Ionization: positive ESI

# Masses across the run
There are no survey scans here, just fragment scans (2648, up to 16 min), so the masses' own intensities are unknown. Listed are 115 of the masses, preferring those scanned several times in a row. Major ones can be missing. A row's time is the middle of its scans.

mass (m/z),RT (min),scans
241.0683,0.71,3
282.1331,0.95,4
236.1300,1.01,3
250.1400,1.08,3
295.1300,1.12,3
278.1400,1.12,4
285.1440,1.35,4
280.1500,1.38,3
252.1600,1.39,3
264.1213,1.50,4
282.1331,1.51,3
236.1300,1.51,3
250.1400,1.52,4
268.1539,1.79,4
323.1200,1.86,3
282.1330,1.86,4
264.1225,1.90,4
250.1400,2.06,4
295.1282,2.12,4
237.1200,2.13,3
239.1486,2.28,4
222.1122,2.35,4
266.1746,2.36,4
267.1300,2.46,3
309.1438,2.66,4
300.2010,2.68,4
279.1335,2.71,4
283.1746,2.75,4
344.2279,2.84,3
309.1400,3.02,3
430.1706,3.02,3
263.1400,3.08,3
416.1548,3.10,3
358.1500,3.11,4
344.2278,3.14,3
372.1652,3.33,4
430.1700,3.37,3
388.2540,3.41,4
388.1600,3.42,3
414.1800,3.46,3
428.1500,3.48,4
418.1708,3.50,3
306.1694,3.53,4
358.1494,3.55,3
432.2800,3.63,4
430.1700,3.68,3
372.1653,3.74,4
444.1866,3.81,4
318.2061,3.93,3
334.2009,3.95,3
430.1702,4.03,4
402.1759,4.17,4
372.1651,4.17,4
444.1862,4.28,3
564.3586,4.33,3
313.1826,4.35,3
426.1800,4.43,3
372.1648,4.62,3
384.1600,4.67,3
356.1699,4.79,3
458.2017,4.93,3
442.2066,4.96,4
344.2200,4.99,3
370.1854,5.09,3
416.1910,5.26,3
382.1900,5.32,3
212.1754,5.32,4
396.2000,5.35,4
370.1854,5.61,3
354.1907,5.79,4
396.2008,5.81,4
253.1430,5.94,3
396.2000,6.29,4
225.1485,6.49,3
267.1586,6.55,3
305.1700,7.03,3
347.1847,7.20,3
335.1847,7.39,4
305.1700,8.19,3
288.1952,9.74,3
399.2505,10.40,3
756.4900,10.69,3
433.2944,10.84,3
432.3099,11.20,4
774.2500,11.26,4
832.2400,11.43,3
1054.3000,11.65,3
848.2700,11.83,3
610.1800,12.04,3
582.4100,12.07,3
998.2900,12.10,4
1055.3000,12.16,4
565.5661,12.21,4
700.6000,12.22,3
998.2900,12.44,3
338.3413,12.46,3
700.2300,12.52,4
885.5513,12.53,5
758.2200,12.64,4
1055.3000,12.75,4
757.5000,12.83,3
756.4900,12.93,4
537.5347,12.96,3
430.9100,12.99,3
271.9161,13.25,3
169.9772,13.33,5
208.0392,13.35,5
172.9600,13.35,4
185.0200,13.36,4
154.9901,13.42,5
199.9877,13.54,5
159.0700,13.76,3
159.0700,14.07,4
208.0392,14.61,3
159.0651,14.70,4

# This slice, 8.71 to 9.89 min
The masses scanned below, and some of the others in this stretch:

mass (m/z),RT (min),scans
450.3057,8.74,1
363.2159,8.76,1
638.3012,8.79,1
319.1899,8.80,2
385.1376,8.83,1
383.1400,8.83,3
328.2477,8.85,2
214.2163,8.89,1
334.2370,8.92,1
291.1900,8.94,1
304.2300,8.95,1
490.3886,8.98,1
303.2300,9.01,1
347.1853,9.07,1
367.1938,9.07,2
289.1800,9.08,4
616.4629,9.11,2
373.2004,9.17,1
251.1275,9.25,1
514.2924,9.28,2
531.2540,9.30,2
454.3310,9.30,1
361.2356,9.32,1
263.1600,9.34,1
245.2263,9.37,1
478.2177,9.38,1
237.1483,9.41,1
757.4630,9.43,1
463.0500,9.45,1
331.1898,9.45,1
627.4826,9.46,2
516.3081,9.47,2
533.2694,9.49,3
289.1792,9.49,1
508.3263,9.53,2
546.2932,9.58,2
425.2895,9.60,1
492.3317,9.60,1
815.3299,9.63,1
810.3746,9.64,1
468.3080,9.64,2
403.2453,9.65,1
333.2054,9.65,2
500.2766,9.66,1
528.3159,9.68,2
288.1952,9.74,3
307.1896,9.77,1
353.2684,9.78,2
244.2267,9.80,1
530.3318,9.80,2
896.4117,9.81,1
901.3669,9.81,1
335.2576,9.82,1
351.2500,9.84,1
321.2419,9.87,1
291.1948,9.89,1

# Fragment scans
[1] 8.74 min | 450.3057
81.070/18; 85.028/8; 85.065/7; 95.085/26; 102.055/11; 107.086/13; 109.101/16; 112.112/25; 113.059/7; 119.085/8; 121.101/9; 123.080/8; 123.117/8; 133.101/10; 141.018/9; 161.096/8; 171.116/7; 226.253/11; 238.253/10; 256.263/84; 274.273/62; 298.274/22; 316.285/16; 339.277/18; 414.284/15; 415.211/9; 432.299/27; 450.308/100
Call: C22H44NO8+; most likely C22H43NO8 as [M+H]+. No structure assigned. Estimated probability 0.84.
Annotated peaks: 450.308 = C22H44NO8+ precursor | 414.284 = C22H40NO6+ (2 H2O lost) | 298.274 = C18H36NO2+ (C4H8O6 lost) | 274.273 = C16H36NO2+ (C6H8O6 lost) | 256.263 = C16H34NO+ (C6H10O7 lost) | 238.253 = C16H32N+ | 226.253 = C15H32N+ | 171.116 = C13H15+ | 161.096 = C11H13O+ | 141.018 = C6H5O4+ | 123.117 = C9H15+ | 123.080 = C8H11O+ | 119.085 = C9H11+ | 113.059 = C6H9O2+ | 112.112 = C7H14N+ | 109.101 = C8H13+ | 107.086 = C8H11+ | 102.055 = C4H8NO2+ | 95.085 = C7H11+ | 85.065 = C5H9O+ | 85.028 = C4H5O2+ | 81.070 = C6H9+

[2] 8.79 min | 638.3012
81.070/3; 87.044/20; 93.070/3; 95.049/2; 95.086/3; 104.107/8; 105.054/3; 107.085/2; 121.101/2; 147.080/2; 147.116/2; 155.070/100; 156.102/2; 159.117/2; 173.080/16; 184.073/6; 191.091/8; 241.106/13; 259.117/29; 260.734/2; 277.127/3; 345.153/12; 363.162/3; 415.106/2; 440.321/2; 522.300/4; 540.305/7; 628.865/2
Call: [M+NH4]+ of C28H44O15, probably CC(O)CC(=O)OC(C)CC(=O)OC(C)CC(=O)OC(C)CC(=O)OC(C)CC(=O)OC(C)CC(=O)OC(C)CC(=O)O. Estimated probability 0.73. Class: Carboxylic acids and derivatives.
Candidates for C28H44O15 [M+NH4]+, with the chance of each: CC(O)CC(=O)OC(C)CC(=O)OC(C)CC(=O)OC(C)CC(=O)OC(C)CC(=O)OC(C)CC(=O)OC(C)CC(=O)O 73% | not listed 27%
Annotated peaks: 345.153 = C16H25O8+ | 259.117 = C12H19O6+ | 241.106 = C12H17O5+ | 191.091 = C8H15O5+ | 173.080 = C8H13O4+ | 155.070 = C8H11O3+ | 87.044 = C4H7O2+

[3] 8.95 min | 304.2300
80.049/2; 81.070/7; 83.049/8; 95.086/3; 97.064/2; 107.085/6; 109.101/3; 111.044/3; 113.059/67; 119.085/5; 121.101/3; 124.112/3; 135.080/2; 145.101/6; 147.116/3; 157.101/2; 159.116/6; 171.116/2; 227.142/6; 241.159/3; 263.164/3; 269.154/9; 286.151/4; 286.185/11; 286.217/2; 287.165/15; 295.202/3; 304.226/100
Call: Small ions: 83.049 C5H7O+, 81.070 C6H9+. Tentative formulas, best first: C16H34NO2S+ 0.27.

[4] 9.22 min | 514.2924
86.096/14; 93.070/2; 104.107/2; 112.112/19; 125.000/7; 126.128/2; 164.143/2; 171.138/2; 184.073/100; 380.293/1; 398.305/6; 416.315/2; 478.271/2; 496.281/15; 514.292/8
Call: Level 3: LPC 18:5 | C26H44NO7P | [M+H]+. Double-bond position and branching are not determined.
Annotated peaks: 514.292 = C26H45NO7P+ precursor | 496.281 = C26H43NO6P+ (H2O lost) | 184.073 = C5H15NO4P+ | 125.000 = C2H6O4P+ | 112.112 = C7H14N+ | 86.096 = C5H12N+

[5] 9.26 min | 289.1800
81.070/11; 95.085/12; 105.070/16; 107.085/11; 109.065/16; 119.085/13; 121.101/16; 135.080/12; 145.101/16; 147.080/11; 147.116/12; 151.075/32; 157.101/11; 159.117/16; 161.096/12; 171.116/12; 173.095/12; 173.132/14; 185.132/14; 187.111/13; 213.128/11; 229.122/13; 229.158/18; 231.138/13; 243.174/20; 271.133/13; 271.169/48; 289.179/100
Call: The ion is C18H25O3+. Estimated probability 0.96.
Annotated peaks: 289.179 = C18H25O3+ precursor | 271.169 = C18H23O2+ (H2O lost) | 243.174 = C17H23O+ (CH2O2 lost) | 231.138 = C15H19O2+ (C3H6O lost) | 229.158 = C16H21O+ (C2H4O2 lost) | 229.122 = C15H17O2+ (C3H8O lost) | 187.111 = C13H15O+ (C5H10O2 lost) | 185.132 = C14H17+ (C4H8O3 lost) | 173.132 = C13H17+ (C5H8O3 lost) | 173.095 = C12H13O+ (C6H12O2 lost) | 171.116 = C13H15+ (C5H10O3 lost) | 161.096 = C11H13O+ (C7H12O2 lost) | 159.117 = C12H15+ (C6H10O3 lost) | 157.101 = C12H13+ (C6H12O3 lost) | 151.075 = C9H11O2+ (C9H14O lost) | 147.116 = C11H15+ (C7H10O3 lost) | 147.080 = C10H11O+ (C8H14O2 lost) | 135.080 = C9H11O+ (C9H14O2 lost) | 119.085 = C9H11+ (C9H14O3 lost) | 109.065 = C7H9O+ (C11H16O2 lost) | 107.085 = C8H11+ (C10H14O3 lost) | 105.070 = C8H9+ (C10H16O3 lost) | 95.085 = C7H11+ (C11H14O3 lost) | 81.070 = C6H9+

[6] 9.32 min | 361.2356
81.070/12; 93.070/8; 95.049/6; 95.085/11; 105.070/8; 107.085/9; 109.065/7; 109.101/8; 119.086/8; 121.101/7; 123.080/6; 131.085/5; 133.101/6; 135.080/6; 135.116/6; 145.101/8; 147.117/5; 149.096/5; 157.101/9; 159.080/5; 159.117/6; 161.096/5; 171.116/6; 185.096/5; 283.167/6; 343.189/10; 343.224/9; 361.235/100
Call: Ion formula probably C20H34NaO4+. This ion alone may not settle the call. Estimated probability 0.67.
Annotated peaks: 361.235 = C20H34NaO4+ precursor | 343.224 = C20H32NaO3+ (H2O lost) | 185.096 = C13H13O+ | 171.116 = C13H15+ | 161.096 = C11H13O+ | 159.117 = C12H15+ | 159.080 = C11H11O+ | 157.101 = C12H13+ | 149.096 = C10H13O+ | 147.117 = C11H15+ | 135.116 = C10H15+ | 135.080 = C9H11O+ | 131.085 = C10H11+ | 123.080 = C8H11O+ | 119.086 = C9H11+ | 109.101 = C8H13+ | 109.065 = C7H9O+ | 107.085 = C8H11+ | 105.070 = C8H9+ | 95.085 = C7H11+ | 95.049 = C6H7O+ | 93.070 = C7H9+ | 81.070 = C6H9+

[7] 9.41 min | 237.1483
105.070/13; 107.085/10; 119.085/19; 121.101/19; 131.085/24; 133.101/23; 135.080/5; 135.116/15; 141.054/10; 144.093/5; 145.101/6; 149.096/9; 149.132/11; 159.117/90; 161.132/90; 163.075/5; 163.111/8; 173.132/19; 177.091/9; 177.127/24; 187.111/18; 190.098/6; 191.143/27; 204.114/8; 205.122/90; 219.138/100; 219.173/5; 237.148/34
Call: C14H21O3+; most likely C14H20O3 as [M+H]+. No structure assigned. Estimated probability 0.90.
Annotated peaks: 237.148 = C14H21O3+ precursor | 219.138 = C14H19O2+ (H2O lost) | 205.122 = C13H17O2+ (CH4O lost) | 191.143 = C13H19O+ (CH2O2 lost) | 187.111 = C13H15O+ | 177.127 = C12H17O+ (C2H4O2 lost) | 177.091 = C11H13O2+ (C3H8O lost) | 173.132 = C13H17+ (CH2O2 + H2O lost) | 163.111 = C11H15O+ (C3H6O2 lost) | 163.075 = C10H11O2+ (C4H10O lost) | 161.132 = C12H17+ (C2H4O3 lost) | 159.117 = C12H15+ (C2H6O3 lost) | 149.132 = C11H17+ (C3H4O3 lost) | 149.096 = C10H13O+ (C4H8O2 lost) | 141.054 = C7H9O3+ (C7H12 lost) | 135.116 = C10H15+ (C4H6O3 lost) | 135.080 = C9H11O+ (C5H10O2 lost) | 131.085 = C10H11+ (C4H10O3 lost) | 119.085 = C9H11+ (C5H10O3 lost) | 107.085 = C8H11+ (C6H10O3 lost) | 105.070 = C8H9+ (C6H12O3 lost)

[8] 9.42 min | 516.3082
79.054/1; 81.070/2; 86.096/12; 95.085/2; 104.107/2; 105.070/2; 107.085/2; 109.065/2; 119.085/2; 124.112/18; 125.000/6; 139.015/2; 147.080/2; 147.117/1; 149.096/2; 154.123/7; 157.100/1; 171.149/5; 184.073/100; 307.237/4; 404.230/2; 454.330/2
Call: lysophosphatidylcholine; LPC 18:4; C26H46NO7P; [M+H]+.
Annotated peaks: 184.073 = C5H15NO4P+ | 154.123 = C9H16NO+ | 125.000 = C2H6O4P+ | 124.112 = C8H14N+ | 86.096 = C5H12N+

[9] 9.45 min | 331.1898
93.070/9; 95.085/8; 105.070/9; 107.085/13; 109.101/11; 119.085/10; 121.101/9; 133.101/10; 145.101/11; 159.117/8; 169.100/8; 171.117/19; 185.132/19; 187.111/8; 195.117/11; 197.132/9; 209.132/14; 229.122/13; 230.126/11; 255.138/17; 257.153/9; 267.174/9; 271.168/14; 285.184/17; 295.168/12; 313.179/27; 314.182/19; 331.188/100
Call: The ion is C20H27O4+. Estimated probability 0.99.
Annotated peaks: 331.188 = C20H27O4+ precursor | 313.179 = C20H25O3+ (H2O lost) | 295.168 = C20H23O2+ (2 H2O lost) | 285.184 = C19H25O2+ (CH2O2 lost) | 271.168 = C18H23O2+ (C2H4O2 lost) | 267.174 = C19H23O+ (CH2O2 + H2O lost) | 257.153 = C17H21O2+ (C3H6O2 lost) | 255.138 = C17H19O2+ (C3H8O2 lost) | 229.122 = C15H17O2+ (C5H10O2 lost) | 209.132 = C16H17+ (C4H10O4 lost) | 197.132 = C15H17+ (C5H10O4 lost) | 195.117 = C15H15+ (C5H12O4 lost) | 187.111 = C13H15O+ (C7H12O3 lost) | 185.132 = C14H17+ (C6H10O4 lost) | 171.117 = C13H15+ (C7H12O4 lost) | 169.100 = C13H13+ (C7H14O4 lost) | 159.117 = C12H15+ (C8H12O4 lost) | 119.085 = C9H11+ | 109.101 = C8H13+ | 107.085 = C8H11+ | 105.070 = C8H9+ | 95.085 = C7H11+ | 93.070 = C7H9+

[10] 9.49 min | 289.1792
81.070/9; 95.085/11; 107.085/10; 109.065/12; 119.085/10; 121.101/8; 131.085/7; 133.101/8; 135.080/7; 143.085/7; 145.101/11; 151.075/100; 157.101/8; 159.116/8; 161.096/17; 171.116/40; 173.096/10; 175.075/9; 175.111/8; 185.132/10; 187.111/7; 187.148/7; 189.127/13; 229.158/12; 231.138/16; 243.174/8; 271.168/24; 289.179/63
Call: The ion is C18H25O3+. Estimated probability 1.00.
Annotated peaks: 289.179 = C18H25O3+ precursor | 271.168 = C18H23O2+ (H2O lost) | 243.174 = C17H23O+ (CH2O2 lost) | 231.138 = C15H19O2+ (C3H6O lost) | 229.158 = C16H21O+ (C2H4O2 lost) | 189.127 = C13H17O+ (C5H8O2 lost) | 187.148 = C14H19+ (C4H6O3 lost) | 187.111 = C13H15O+ (C5H10O2 lost) | 185.132 = C14H17+ (C4H8O3 lost) | 175.111 = C12H15O+ (C6H10O2 lost) | 175.075 = C11H11O2+ (C7H14O lost) | 173.096 = C12H13O+ (C6H12O2 lost) | 171.116 = C13H15+ (C5H10O3 lost) | 161.096 = C11H13O+ (C7H12O2 lost) | 159.116 = C12H15+ (C6H10O3 lost) | 157.101 = C12H13+ (C6H12O3 lost) | 151.075 = C9H11O2+ (C9H14O lost) | 143.085 = C11H11+ (C7H14O3 lost) | 135.080 = C9H11O+ (C9H14O2 lost) | 131.085 = C10H11+ (C8H14O3 lost) | 119.085 = C9H11+ (C9H14O3 lost) | 109.065 = C7H9O+ (C11H16O2 lost) | 107.085 = C8H11+ (C10H14O3 lost) | 95.085 = C7H11+ (C11H14O3 lost) | 81.070 = C6H9+

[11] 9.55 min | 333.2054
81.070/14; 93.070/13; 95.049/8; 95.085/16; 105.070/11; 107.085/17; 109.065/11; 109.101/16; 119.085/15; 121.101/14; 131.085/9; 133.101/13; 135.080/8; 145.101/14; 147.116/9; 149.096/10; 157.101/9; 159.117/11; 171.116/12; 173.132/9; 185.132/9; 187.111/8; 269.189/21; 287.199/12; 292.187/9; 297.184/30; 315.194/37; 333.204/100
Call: C20H29O4+; most likely C20H28O4 as [M+H]+. No structure assigned. Estimated probability 0.85.
Annotated peaks: 333.204 = C20H29O4+ precursor | 315.194 = C20H27O3+ (H2O lost) | 297.184 = C20H25O2+ (2 H2O lost) | 287.199 = C19H27O2+ (CH2O2 lost) | 269.189 = C19H25O+ (CH2O2 + H2O lost) | 187.111 = C13H15O+ (C7H14O3 lost) | 185.132 = C14H17+ (C6H12O4 lost) | 173.132 = C13H17+ (C7H12O4 lost) | 171.116 = C13H15+ (C7H14O4 lost) | 159.117 = C12H15+ (C8H14O4 lost) | 157.101 = C12H13+ (C8H16O4 lost) | 149.096 = C10H13O+ (C10H16O3 lost) | 147.116 = C11H15+ (C9H14O4 lost) | 135.080 = C9H11O+ (C11H18O3 lost) | 131.085 = C10H11+ | 119.085 = C9H11+ | 109.101 = C8H13+ | 109.065 = C7H9O+ | 107.085 = C8H11+ | 105.070 = C8H9+ | 95.085 = C7H11+ | 95.049 = C6H7O+ | 93.070 = C7H9+ | 81.070 = C6H9+

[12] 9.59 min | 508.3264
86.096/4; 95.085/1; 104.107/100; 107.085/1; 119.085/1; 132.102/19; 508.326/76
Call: The ion is C28H46NO7+. Estimated probability 0.93.
Annotated peaks: 508.326 = C28H46NO7+ precursor | 132.102 = C6H14NO2+ | 104.107 = C5H14NO+

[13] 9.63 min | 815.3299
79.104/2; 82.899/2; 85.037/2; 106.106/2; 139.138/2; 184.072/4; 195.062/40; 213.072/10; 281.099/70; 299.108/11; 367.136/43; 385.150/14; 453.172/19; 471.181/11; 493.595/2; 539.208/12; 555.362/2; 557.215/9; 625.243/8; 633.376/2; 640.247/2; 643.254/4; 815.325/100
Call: [M+Na]+ of C36H56O19, probably CC(O)CC(=O)OC(C)CC(=O)OC(C)CC(=O)OC(C)CC(=O)OC(C)CC(=O)OC(C)CC(=O)OC(C)CC(=O)OC(C)CC(=O)OC(C)CC(=O)O. Estimated probability 0.79. Class: Carboxylic acids and derivatives.
Candidates for C36H56O19 [M+Na]+, with the chance of each: CC(O)CC(=O)OC(C)CC(=O)OC(C)CC(=O)OC(C)CC(=O)OC(C)CC(=O)OC(C)CC(=O)OC(C)CC(=O)OC(C)CC(=O)OC(C)CC(=O)O 79% | not listed 21%
Annotated peaks: 815.325 = C36H56NaO19+ precursor | 643.254 = C28H44NaO15+ (C8H12O4 lost) | 539.208 = C24H36NaO12+ | 453.172 = C20H30NaO10+ | 367.136 = C16H24NaO8+ | 281.099 = C12H18NaO6+ | 195.062 = C8H12NaO4+

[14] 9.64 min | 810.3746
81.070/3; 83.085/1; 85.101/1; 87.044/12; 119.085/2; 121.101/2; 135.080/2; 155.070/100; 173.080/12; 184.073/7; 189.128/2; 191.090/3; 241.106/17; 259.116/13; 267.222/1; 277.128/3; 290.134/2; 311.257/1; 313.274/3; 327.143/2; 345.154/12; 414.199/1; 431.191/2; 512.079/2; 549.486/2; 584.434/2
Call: Comes out with scan 13, and the two masses fit one molecule, C36H56O19, as [M+Na]+ there and [M+NH4]+ here. [M+NH4]+ of C36H56O19, probably CC(O)CC(=O)OC(C)CC(=O)OC(C)CC(=O)OC(C)CC(=O)OC(C)CC(=O)OC(C)CC(=O)OC(C)CC(=O)OC(C)CC(=O)OC(C)CC(=O)O. Estimated probability 0.75. Class: Carboxylic acids and derivatives.
Candidates for C36H56O19 [M+NH4]+, with the chance of each: CC(O)CC(=O)OC(C)CC(=O)OC(C)CC(=O)OC(C)CC(=O)OC(C)CC(=O)OC(C)CC(=O)OC(C)CC(=O)OC(C)CC(=O)OC(C)CC(=O)O 75% | not listed 25%
Annotated peaks: 345.154 = C16H25O8+ | 259.116 = C12H19O6+ | 241.106 = C12H17O5+ | 173.080 = C8H13O4+ | 155.070 = C8H11O3+ | 87.044 = C4H7O2+

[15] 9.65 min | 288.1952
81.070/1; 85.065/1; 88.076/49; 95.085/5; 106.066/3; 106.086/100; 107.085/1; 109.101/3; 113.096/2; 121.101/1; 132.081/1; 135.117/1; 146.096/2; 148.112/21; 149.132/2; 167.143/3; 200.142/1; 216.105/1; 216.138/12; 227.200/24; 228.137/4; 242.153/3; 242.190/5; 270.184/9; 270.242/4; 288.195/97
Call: The ion is C18H26NO2+. Estimated probability 0.98.
Annotated peaks: 288.195 = C18H26NO2+ precursor | 270.184 = C18H24NO+ (H2O lost) | 242.190 = C17H24N+ (CH2O2 lost) | 228.137 = C15H18NO+ (C3H8O lost) | 216.138 = C14H18NO+ (C4H8O lost) | 148.112 = C10H14N+ (C8H12O2 lost) | 106.086 = C4H12NO2+ (C14H14 lost) | 95.085 = C7H11+ (C11H15NO2 lost) | 88.076 = C4H10NO+

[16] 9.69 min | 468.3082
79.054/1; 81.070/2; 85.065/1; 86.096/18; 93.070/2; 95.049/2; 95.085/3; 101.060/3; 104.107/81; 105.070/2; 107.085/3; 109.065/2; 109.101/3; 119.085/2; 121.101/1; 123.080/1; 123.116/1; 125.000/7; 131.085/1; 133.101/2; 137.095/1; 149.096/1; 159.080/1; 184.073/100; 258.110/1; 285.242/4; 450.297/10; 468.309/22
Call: Level 3: LPC 14:0 | C22H46NO7P | [M+H]+.
Annotated peaks: 468.309 = C22H47NO7P+ precursor | 450.297 = C22H45NO6P+ (H2O lost) | 184.073 = C5H15NO4P+ | 125.000 = C2H6O4P+ | 104.107 = C5H14NO+ | 86.096 = C5H12N+

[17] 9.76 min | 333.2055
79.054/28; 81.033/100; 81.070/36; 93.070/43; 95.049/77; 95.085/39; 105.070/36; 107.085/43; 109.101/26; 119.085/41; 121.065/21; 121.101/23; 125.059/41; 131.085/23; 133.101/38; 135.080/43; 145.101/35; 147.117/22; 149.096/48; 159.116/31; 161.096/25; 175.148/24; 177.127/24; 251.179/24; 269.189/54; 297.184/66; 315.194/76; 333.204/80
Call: The ion is C20H29O4+. Estimated probability 1.00.
Annotated peaks: 333.204 = C20H29O4+ precursor | 315.194 = C20H27O3+ (H2O lost) | 297.184 = C20H25O2+ (2 H2O lost) | 269.189 = C19H25O+ (CH2O2 + H2O lost) | 251.179 = C19H23+ | 177.127 = C12H17O+ (C8H12O3 lost) | 175.148 = C13H19+ (C7H10O4 lost) | 161.096 = C11H13O+ (C9H16O3 lost) | 159.116 = C12H15+ (C8H14O4 lost) | 149.096 = C10H13O+ (C10H16O3 lost) | 147.117 = C11H15+ (C9H14O4 lost) | 135.080 = C9H11O+ (C11H18O3 lost) | 131.085 = C10H11+ | 125.059 = C7H9O2+ | 121.065 = C8H9O+ | 119.085 = C9H11+ | 109.101 = C8H13+ | 107.085 = C8H11+ | 105.070 = C8H9+ | 95.085 = C7H11+ | 95.049 = C6H7O+ | 93.070 = C7H9+ | 81.070 = C6H9+ | 81.033 = C5H5O+ | 79.054 = C6H7+

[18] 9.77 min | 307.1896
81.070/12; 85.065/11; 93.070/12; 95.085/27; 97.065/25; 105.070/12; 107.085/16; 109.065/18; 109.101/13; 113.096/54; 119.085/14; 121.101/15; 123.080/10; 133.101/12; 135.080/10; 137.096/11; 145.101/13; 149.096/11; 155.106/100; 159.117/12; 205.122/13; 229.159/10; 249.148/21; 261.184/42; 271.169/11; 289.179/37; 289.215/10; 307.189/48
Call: The ion is C18H27O4+. Estimated probability 0.99.
Annotated peaks: 307.189 = C18H27O4+ precursor | 289.179 = C18H25O3+ (H2O lost) | 271.169 = C18H23O2+ (2 H2O lost) | 261.184 = C17H25O2+ (CH2O2 lost) | 249.148 = C15H21O3+ (C3H6O lost) | 229.159 = C16H21O+ (C2H6O3 lost) | 205.122 = C13H17O2+ (C5H10O2 lost) | 159.117 = C12H15+ (C6H12O4 lost) | 155.106 = C9H15O2+ (C9H12O2 lost) | 149.096 = C10H13O+ (C8H14O3 lost) | 137.096 = C9H13O+ (C9H14O3 lost) | 135.080 = C9H11O+ (C9H16O3 lost) | 123.080 = C8H11O+ (C10H16O3 lost) | 119.085 = C9H11+ (C9H16O4 lost) | 113.096 = C7H13O+ (C11H14O3 lost) | 109.101 = C8H13+ (C10H14O4 lost) | 109.065 = C7H9O+ (C11H18O3 lost) | 107.085 = C8H11+ | 105.070 = C8H9+ | 97.065 = C6H9O+ | 95.085 = C7H11+ | 93.070 = C7H9+ | 85.065 = C5H9O+ | 81.070 = C6H9+

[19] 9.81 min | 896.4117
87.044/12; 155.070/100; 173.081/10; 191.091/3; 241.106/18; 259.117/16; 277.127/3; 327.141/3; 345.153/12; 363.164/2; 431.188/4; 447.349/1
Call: [M+NH4]+ of C40H62O21, probably CC(O)CC(=O)OC(C)CC(=O)OC(C)CC(=O)OC(C)CC(=O)OC(C)CC(=O)OC(C)CC(=O)OC(C)CC(=O)OC(C)CC(=O)OC(C)CC(=O)OC(C)CC(=O)O. Estimated probability 0.72. Class: Carboxylic acids and derivatives.
Candidates for C40H62O21 [M+NH4]+, with the chance of each: CC(O)CC(=O)OC(C)CC(=O)OC(C)CC(=O)OC(C)CC(=O)OC(C)CC(=O)OC(C)CC(=O)OC(C)CC(=O)OC(C)CC(=O)OC(C)CC(=O)OC(C)CC(=O)O 72% | not listed 28%
Annotated peaks: 345.153 = C16H25O8+ | 259.117 = C12H19O6+ | 241.106 = C12H17O5+ | 173.081 = C8H13O4+ | 155.070 = C8H11O3+ | 87.044 = C4H7O2+

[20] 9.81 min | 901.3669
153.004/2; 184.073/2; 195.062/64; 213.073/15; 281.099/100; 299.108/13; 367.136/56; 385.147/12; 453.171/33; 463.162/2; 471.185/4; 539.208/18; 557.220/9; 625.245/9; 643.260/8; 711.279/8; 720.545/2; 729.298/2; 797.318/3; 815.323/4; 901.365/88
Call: Comes out with scan 19, and together they fit one molecule, C40H62O21, as [M+NH4]+ there and [M+Na]+ here. [M+Na]+ of C40H62O21, probably CC(O)CC(=O)OC(C)CC(=O)OC(C)CC(=O)OC(C)CC(=O)OC(C)CC(=O)OC(C)CC(=O)OC(C)CC(=O)OC(C)CC(=O)OC(C)CC(=O)OC(C)CC(=O)O. Estimated probability 0.77.
Candidates for C40H62O21 [M+Na]+, with the chance of each: CC(O)CC(=O)OC(C)CC(=O)OC(C)CC(=O)OC(C)CC(=O)OC(C)CC(=O)OC(C)CC(=O)OC(C)CC(=O)OC(C)CC(=O)OC(C)CC(=O)OC(C)CC(=O)O 77% | not listed 23%
Annotated peaks: 901.365 = C40H62NaO21+ precursor | 643.260 = C30H43O15+ | 625.245 = C28H42NaO14+ | 557.220 = C24H38NaO13+ | 539.208 = C24H36NaO12+ | 471.185 = C22H31O11+ | 453.171 = C20H30NaO10+ | 385.147 = C16H26NaO9+ | 367.136 = C16H24NaO8+ | 281.099 = C12H18NaO6+ | 213.073 = C8H14NaO5+ | 195.062 = C8H12NaO4+

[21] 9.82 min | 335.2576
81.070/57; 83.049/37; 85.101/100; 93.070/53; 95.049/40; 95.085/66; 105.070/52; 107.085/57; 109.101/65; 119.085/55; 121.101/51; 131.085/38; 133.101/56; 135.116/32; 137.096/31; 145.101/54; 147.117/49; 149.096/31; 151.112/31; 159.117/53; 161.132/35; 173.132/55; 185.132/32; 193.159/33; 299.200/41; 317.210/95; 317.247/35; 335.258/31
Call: The ion is C21H35O3+. Estimated probability 1.00.
Annotated peaks: 335.258 = C21H35O3+ precursor | 317.247 = C21H33O2+ (H2O lost) | 193.159 = C13H21O+ (C8H14O2 lost) | 173.132 = C13H17+ (C8H18O3 lost) | 161.132 = C12H17+ (C9H18O3 lost) | 159.117 = C12H15+ (C9H20O3 lost) | 151.112 = C10H15O+ (C11H20O2 lost) | 149.096 = C10H13O+ (C11H22O2 lost) | 147.117 = C11H15+ (C10H20O3 lost) | 137.096 = C9H13O+ (C12H22O2 lost) | 135.116 = C10H15+ | 131.085 = C10H11+ | 119.085 = C9H11+ | 109.101 = C8H13+ | 107.085 = C8H11+ | 105.070 = C8H9+ | 95.085 = C7H11+ | 95.049 = C6H7O+ | 93.070 = C7H9+ | 85.101 = C6H13+ | 83.049 = C5H7O+ | 81.070 = C6H9+

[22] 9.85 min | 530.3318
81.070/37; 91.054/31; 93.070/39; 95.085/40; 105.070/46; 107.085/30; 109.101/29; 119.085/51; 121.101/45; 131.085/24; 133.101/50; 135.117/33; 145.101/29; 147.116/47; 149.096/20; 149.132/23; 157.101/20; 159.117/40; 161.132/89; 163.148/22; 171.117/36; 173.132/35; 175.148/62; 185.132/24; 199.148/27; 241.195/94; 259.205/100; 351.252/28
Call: C27H48NO9+; most likely C27H44O9 as [M+NH4]+. No structure assigned. Estimated probability 0.97.
Annotated peaks: 351.252 = C21H35O4+ (C6H13NO5 lost) | 259.205 = C18H27O+ | 241.195 = C18H25+ | 199.148 = C15H19+ | 185.132 = C14H17+ | 175.148 = C13H19+ | 173.132 = C13H17+ | 171.117 = C13H15+ | 163.148 = C12H19+ | 161.132 = C12H17+ | 159.117 = C12H15+ | 157.101 = C12H13+ | 149.132 = C11H17+ | 149.096 = C10H13O+ | 147.116 = C11H15+ | 135.117 = C10H15+ | 131.085 = C10H11+ | 119.085 = C9H11+ | 109.101 = C8H13+ | 107.085 = C8H11+ | 105.070 = C8H9+ | 95.085 = C7H11+ | 93.070 = C7H9+ | 91.054 = C7H7+ | 81.070 = C6H9+

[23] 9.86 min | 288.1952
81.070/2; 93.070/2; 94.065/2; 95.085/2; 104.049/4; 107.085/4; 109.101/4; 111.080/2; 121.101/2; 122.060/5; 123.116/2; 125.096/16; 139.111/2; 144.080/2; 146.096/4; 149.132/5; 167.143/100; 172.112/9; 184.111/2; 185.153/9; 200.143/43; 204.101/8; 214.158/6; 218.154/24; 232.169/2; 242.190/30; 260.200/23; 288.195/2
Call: The ion is C18H26NO2+. Estimated probability 0.99.
Annotated peaks: 288.195 = C18H26NO2+ precursor | 260.200 = C17H26NO+ (CO lost) | 242.190 = C17H24N+ (CH2O2 lost) | 218.154 = C14H20NO+ (C4H6O lost) | 214.158 = C15H20N+ (C3H6O2 lost) | 204.101 = C12H14NO2+ (C6H12 lost) | 200.143 = C14H18N+ (C4H8O2 lost) | 185.153 = C11H21O2+ (C7H5N lost) | 172.112 = C12H14N+ (C6H12O2 lost) | 167.143 = C11H19O+ (C7H7NO lost) | 149.132 = C11H17+ (C7H9NO2 lost) | 125.096 = C8H13O+ (C10H13NO lost) | 122.060 = C7H8NO+ (C11H18O lost) | 107.085 = C8H11+ (C10H15NO2 lost) | 104.049 = C7H6N+ (C11H20O2 lost)

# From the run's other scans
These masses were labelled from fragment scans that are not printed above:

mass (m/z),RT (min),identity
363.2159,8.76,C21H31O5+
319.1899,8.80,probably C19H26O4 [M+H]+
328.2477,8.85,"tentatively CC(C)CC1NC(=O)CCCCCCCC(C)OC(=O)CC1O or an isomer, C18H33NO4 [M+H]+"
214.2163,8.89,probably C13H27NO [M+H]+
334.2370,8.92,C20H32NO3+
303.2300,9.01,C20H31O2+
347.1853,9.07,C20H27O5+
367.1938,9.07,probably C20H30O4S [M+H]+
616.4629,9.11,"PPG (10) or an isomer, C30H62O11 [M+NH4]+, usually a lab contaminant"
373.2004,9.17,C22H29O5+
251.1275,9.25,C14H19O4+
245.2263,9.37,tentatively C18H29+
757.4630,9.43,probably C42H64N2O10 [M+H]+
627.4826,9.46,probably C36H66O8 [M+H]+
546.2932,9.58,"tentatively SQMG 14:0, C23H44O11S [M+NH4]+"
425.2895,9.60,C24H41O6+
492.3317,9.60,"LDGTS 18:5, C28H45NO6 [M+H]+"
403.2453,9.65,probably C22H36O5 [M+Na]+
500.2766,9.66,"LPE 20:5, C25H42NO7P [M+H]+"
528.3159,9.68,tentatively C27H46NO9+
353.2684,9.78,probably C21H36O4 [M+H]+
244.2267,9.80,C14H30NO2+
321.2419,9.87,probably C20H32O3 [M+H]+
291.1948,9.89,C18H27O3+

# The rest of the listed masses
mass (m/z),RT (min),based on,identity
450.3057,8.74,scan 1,probably C22H43NO8 [M+H]+
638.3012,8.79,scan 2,"likely CC(O)CC(=O)OC(C)CC(=O)OC(C)CC(=O)OC(C)CC(=O)OC(C)CC(=O)OC(C)CC(=O)OC(C)CC(=O)O, C28H44O15 [M+NH4]+, usually a lab contaminant"
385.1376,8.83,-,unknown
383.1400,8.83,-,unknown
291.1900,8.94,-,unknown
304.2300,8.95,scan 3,unknown
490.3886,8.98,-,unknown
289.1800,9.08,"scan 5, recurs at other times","C18H25O3+ (perhaps background, or a peak's tail)"
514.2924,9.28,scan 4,"LPC 18:5, C26H44NO7P [M+H]+"
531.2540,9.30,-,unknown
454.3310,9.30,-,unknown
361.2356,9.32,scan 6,tentatively C20H34NaO4+
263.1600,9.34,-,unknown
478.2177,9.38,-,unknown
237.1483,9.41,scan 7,probably C14H20O3 [M+H]+
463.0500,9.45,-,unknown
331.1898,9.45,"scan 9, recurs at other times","C20H27O4+ (perhaps background, or a peak's tail)"
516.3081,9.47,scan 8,"LPC 18:4, C26H46NO7P [M+H]+"
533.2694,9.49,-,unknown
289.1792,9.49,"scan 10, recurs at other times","C18H25O3+ (perhaps background, or a peak's tail)"
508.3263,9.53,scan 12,C28H46NO7+
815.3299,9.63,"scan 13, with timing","probably [M+Na]+ of the molecule that gives 810.3746 (C36H56O19), usually a lab contaminant"
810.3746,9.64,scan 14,"likely CC(O)CC(=O)OC(C)CC(=O)OC(C)CC(=O)OC(C)CC(=O)OC(C)CC(=O)OC(C)CC(=O)OC(C)CC(=O)OC(C)CC(=O)OC(C)CC(=O)O, C36H56O19 [M+NH4]+, usually a lab contaminant"
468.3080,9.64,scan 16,"LPC 14:0, C22H46NO7P [M+H]+"
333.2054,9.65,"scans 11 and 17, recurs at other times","probably C20H28O4 [M+H]+ (perhaps background, or a peak's tail)"
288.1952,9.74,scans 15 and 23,C18H26NO2+
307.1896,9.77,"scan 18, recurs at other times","C18H27O4+ (perhaps background, or a peak's tail)"
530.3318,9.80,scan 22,probably C27H44O9 [M+NH4]+
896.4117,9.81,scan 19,"likely CC(O)CC(=O)OC(C)CC(=O)OC(C)CC(=O)OC(C)CC(=O)OC(C)CC(=O)OC(C)CC(=O)OC(C)CC(=O)OC(C)CC(=O)OC(C)CC(=O)OC(C)CC(=O)O, C40H62O21 [M+NH4]+"
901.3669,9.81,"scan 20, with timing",probably [M+Na]+ of the molecule that gives 896.4117 (C40H62O21)
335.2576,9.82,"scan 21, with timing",probably [M+H-H2O]+ of the molecule that gives 353.2684 (C21H36O4)
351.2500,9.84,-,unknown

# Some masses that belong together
- At 9.64 min, 2 masses probably come from one molecule, likely CC(O)CC(=O)OC(C)CC(=O)OC(C)CC(=O)OC(C)CC(=O)OC(C)CC(=O)OC(C)CC(=O)OC(C)CC(=O)OC(C)CC(=O)OC(C)CC(=O)O (C36H56O19), usually a lab contaminant: 810.3746 [M+NH4]+ and 815.3299 [M+Na]+.
- At 9.78 min, 2 masses probably come from one molecule, C21H36O4: 353.2684 [M+H]+ and 335.2576 [M+H-H2O]+.
- At 9.81 min, 2 masses probably come from one molecule, likely CC(O)CC(=O)OC(C)CC(=O)OC(C)CC(=O)OC(C)CC(=O)OC(C)CC(=O)OC(C)CC(=O)OC(C)CC(=O)OC(C)CC(=O)OC(C)CC(=O)OC(C)CC(=O)O (C40H62O21): 896.4117 [M+NH4]+ and 901.3669 [M+Na]+.